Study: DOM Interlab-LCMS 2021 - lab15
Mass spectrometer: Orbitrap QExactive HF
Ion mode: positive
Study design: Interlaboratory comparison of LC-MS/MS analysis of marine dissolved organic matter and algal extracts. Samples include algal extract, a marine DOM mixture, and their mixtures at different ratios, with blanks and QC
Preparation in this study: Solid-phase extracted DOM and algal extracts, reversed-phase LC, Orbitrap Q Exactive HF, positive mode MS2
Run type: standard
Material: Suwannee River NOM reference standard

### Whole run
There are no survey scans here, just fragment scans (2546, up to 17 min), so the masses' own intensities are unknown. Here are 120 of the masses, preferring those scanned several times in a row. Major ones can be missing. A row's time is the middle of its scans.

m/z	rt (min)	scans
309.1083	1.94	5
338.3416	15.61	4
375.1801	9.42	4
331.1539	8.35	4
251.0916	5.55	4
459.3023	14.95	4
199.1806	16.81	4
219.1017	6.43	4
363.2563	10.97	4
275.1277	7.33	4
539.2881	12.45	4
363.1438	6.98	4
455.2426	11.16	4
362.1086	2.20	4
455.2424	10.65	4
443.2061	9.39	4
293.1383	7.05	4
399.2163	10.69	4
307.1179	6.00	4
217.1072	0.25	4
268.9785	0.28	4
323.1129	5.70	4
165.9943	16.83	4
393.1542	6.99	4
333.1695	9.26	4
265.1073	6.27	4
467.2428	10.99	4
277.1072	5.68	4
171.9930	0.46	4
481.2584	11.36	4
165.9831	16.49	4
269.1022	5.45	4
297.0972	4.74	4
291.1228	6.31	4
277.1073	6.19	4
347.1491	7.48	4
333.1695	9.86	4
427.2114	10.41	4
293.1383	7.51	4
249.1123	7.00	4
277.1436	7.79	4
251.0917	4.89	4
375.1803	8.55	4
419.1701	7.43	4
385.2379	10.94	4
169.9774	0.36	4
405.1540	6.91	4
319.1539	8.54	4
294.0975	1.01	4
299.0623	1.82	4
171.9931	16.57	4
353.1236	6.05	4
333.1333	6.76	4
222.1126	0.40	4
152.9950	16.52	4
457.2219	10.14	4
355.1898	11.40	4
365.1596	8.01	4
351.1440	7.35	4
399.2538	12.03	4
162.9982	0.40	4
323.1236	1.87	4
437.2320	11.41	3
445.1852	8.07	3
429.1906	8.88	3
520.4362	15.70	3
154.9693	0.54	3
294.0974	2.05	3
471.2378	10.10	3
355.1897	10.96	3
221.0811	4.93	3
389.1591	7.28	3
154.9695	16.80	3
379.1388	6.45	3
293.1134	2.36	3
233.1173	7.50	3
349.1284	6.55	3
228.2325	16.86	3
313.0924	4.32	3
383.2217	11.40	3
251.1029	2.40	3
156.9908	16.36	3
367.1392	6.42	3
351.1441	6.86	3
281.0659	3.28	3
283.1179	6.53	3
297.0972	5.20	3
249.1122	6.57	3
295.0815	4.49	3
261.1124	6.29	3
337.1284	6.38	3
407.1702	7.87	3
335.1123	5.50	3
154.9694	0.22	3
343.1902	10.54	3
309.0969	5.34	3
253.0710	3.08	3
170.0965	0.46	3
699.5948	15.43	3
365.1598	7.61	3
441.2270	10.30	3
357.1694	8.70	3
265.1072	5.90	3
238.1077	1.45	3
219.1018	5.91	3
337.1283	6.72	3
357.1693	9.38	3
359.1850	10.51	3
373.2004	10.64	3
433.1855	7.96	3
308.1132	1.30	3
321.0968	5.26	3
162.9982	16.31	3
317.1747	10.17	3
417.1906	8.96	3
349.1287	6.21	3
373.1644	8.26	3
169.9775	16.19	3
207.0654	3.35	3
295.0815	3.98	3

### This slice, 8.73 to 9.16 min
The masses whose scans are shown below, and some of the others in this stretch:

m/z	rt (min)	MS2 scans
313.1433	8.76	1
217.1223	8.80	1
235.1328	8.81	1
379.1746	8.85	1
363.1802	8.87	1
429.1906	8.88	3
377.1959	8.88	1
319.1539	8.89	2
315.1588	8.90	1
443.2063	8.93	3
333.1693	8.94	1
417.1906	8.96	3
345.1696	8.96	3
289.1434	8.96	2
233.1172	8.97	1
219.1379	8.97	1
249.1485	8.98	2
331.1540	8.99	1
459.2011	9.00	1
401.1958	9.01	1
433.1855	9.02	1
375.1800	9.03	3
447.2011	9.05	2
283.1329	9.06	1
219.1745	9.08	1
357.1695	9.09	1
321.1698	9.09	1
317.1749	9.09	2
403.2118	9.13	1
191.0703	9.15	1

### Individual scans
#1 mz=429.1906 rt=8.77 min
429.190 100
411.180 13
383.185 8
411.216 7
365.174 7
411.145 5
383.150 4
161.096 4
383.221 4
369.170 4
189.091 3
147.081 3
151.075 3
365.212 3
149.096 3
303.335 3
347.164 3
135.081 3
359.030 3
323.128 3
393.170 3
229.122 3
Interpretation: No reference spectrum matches. No confident formula. Neutral losses: C2H6O to 383.150, C2H4O2 to 369.170.

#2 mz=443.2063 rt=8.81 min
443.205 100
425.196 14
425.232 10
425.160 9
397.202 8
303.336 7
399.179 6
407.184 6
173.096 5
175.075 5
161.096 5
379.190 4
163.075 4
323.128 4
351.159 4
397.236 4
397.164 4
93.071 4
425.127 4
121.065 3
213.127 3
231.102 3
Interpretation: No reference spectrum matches. No confident formula. Neutral losses: CH2O2 to 397.202. Fragments with one fitting formula: 93.071 C7H9+.

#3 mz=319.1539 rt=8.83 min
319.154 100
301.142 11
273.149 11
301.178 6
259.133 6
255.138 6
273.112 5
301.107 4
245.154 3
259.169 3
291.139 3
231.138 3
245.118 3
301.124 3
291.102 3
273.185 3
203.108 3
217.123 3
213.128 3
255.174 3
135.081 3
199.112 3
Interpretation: Likely formula C18H22O5 ([M+H]+, ion C18H23O5+).

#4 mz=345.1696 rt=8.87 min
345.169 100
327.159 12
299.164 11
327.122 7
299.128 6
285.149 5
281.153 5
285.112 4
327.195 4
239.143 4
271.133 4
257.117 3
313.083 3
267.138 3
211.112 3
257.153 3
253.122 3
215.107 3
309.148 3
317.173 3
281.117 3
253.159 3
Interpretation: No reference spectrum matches. No confident formula. Neutral losses: CH2O2 to 299.164, C2H4O2 to 285.149.

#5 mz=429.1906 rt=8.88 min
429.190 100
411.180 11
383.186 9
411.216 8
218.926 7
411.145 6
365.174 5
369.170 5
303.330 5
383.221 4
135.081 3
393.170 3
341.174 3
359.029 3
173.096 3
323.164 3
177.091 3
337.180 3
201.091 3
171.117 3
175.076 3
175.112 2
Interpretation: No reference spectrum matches. No confident formula. Neutral losses: CH2O2 to 383.186. Fragments with one fitting formula: 171.117 C13H15+, 135.081 C9H11O+.

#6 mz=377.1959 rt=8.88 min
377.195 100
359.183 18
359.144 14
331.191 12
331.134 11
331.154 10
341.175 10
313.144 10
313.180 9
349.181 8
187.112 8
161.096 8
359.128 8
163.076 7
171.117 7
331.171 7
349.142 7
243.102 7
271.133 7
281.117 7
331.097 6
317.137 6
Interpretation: Likely formula C21H28O6 ([M+H]+, ion C21H29O6+).
Possible structures for C21H28O6 [M+H]+ (probability):
picrasin B, COC1=C(C)C2CC(=O)OC3CC4C(C)CC(O)C(=O)C4(C)C(C1=O)C32C 20%
not listed 80%

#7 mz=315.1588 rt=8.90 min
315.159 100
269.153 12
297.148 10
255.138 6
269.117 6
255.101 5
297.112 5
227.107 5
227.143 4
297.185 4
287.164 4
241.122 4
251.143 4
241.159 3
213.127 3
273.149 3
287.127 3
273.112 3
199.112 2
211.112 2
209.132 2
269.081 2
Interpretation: The ion is C19H23O4+.

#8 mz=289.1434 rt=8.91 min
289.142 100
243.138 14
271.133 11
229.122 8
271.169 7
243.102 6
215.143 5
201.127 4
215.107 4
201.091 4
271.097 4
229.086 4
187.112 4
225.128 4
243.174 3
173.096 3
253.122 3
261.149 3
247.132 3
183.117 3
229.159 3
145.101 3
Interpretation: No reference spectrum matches. No confident formula. Neutral losses: H2O to 271.133, CH2O2 to 243.138, C2H6O to 243.102, C2H4O2 to 229.122.

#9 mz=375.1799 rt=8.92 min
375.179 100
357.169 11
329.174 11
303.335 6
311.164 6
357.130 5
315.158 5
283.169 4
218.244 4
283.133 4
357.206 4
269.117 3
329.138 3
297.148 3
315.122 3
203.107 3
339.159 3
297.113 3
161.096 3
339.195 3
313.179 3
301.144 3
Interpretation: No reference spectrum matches. No confident formula. Neutral losses: 2 H2O to 339.159.

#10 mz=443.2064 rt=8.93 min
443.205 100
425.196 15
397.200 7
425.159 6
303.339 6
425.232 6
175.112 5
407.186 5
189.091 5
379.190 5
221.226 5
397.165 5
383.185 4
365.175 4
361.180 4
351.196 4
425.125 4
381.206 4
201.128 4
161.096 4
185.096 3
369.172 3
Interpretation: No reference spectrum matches. No confident formula. Neutral losses: C2H6O to 397.165.

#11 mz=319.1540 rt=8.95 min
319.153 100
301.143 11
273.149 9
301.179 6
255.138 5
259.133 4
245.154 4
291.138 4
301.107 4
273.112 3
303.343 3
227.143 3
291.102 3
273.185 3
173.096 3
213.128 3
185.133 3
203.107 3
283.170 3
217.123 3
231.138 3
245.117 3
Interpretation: Likely formula C18H22O5 ([M+H]+, ion C18H23O5+).

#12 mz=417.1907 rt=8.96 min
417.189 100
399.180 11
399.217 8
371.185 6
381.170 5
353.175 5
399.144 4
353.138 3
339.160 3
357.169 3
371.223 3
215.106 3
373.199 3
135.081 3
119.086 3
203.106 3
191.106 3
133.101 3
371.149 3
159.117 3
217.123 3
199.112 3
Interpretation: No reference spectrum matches. No confident formula. Fragments with one fitting formula: 159.117 C12H15+, 133.101 C10H13+, 119.086 C9H11+.

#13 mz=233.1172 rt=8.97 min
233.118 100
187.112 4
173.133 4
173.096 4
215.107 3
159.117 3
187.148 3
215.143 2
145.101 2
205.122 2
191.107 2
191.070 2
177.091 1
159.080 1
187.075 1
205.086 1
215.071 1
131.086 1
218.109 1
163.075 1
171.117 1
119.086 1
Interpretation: The ion is C14H17O3+.
Possible structures for C14H16O3 [M+H]+ (probability):
fraxinellone, CC1=C2C(=O)OC(c3ccoc3)C2(C)CCC1 20%
not listed 80%

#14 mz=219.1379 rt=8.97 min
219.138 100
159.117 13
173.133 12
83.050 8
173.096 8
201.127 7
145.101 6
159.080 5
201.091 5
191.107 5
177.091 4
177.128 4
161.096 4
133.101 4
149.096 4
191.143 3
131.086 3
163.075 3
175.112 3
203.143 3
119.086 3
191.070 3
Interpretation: The ion is C14H19O2+.

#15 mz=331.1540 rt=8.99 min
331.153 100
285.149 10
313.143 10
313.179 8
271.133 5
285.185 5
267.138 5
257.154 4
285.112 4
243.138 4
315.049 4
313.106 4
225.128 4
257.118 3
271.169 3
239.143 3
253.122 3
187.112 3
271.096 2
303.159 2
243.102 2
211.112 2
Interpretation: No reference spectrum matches. No confident formula. Neutral losses: CH2O2 to 285.149, C2H4O2 to 271.133, CH2O2 + H2O to 267.138, C2H2O3 to 257.154.

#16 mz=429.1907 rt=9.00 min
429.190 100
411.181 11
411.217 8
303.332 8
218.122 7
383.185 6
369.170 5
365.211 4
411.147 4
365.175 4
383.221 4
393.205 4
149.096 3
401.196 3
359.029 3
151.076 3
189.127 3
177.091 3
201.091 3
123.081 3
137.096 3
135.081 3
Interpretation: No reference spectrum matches. No confident formula. Neutral losses: H2O to 411.181, C2H4O2 to 369.170. Fragments with one fitting formula: 149.096 C10H13O+, 123.081 C8H11O+.

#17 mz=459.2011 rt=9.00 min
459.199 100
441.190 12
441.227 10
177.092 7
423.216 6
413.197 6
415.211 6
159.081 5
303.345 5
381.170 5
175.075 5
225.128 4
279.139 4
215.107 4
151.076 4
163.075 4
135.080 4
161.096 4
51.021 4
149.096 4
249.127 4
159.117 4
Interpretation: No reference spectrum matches. No confident formula. Neutral losses: CH2O2 to 413.197, C6H12O6 to 279.139. Fragments with one fitting formula: 159.117 C12H15+, 149.096 C10H13O+.

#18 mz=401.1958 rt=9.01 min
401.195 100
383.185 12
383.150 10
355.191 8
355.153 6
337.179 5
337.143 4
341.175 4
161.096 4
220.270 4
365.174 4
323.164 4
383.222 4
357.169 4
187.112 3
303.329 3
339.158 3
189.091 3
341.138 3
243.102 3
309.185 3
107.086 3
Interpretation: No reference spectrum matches. No confident formula. Neutral losses: CH2O2 to 355.191. Fragments with one fitting formula: 107.086 C8H11+.

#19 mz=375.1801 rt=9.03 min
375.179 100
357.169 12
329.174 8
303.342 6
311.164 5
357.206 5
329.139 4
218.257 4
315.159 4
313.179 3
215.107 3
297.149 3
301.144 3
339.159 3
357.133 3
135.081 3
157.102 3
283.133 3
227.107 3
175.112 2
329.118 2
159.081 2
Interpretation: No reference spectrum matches. No confident formula. Neutral losses: 2 H2O to 339.159, C2H6O to 329.139, CH2O2 + H2O to 311.164. Fragments with one fitting formula: 157.102 C12H13+.

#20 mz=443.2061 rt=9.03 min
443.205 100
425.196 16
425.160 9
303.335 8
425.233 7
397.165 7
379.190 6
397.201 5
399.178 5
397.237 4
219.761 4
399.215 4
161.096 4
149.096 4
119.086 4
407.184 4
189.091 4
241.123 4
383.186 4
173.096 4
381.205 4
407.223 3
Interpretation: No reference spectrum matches. No confident formula. Neutral losses: C2H6O to 397.165, C2H4O2 to 383.186. Fragments with one fitting formula: 119.086 C9H11+.

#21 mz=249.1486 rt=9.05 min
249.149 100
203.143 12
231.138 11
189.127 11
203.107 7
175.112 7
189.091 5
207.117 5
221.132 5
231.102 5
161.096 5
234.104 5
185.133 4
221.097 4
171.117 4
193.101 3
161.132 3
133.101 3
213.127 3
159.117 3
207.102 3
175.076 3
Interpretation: Likely formula C15H20O3 ([M+H]+, ion C15H21O3+).

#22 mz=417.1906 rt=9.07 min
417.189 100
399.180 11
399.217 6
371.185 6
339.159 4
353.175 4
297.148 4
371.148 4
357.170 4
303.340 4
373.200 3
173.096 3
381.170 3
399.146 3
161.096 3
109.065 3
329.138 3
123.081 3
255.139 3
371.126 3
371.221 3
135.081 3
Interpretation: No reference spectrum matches. No confident formula. Neutral losses: C6H10O5 to 255.139. Fragments with one fitting formula: 135.081 C9H11O+, 123.081 C8H11O+, 109.065 C7H9O+.

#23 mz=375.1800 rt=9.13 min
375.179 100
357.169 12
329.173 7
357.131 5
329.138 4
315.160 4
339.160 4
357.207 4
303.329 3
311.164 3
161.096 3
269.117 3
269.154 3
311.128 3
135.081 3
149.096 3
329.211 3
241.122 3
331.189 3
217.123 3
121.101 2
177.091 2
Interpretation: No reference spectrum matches. No confident formula. Neutral losses: 2 H2O to 339.160, C2H4O2 to 315.160. Fragments with one fitting formula: 121.101 C9H13+.

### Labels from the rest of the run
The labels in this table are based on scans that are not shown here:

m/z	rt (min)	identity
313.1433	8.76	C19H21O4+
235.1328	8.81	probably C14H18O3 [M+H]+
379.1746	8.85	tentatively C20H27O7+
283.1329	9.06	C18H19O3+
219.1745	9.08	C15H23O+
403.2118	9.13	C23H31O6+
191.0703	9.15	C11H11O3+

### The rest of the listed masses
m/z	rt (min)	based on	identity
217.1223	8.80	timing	probably [M+H-H2O]+ of the molecule that gives 235.1328 (C14H18O3)
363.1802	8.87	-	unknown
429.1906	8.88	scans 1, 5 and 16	unknown
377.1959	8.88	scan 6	probably C21H28O6 [M+H]+
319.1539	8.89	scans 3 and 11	probably C18H22O5 [M+H]+
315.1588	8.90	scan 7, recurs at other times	probably C19H23O4+ (perhaps background, or a peak's tail)
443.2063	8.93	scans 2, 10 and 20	unknown
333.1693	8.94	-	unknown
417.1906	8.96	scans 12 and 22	unknown
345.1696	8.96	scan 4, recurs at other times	unknown (perhaps background, or a peak's tail)
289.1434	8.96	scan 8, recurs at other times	unknown (perhaps background, or a peak's tail)
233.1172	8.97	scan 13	C14H17O3+
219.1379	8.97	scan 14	C14H19O2+
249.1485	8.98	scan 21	probably C15H20O3 [M+H]+
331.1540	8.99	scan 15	unknown
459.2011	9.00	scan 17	unknown
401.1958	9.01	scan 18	unknown
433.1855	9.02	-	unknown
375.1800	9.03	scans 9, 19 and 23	unknown
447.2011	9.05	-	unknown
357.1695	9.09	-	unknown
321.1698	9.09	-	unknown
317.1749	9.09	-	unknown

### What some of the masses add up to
- At 8.81 min, 2 masses probably come from one molecule, C14H18O3: 235.1328 [M+H]+ and 217.1223 [M+H-H2O]+.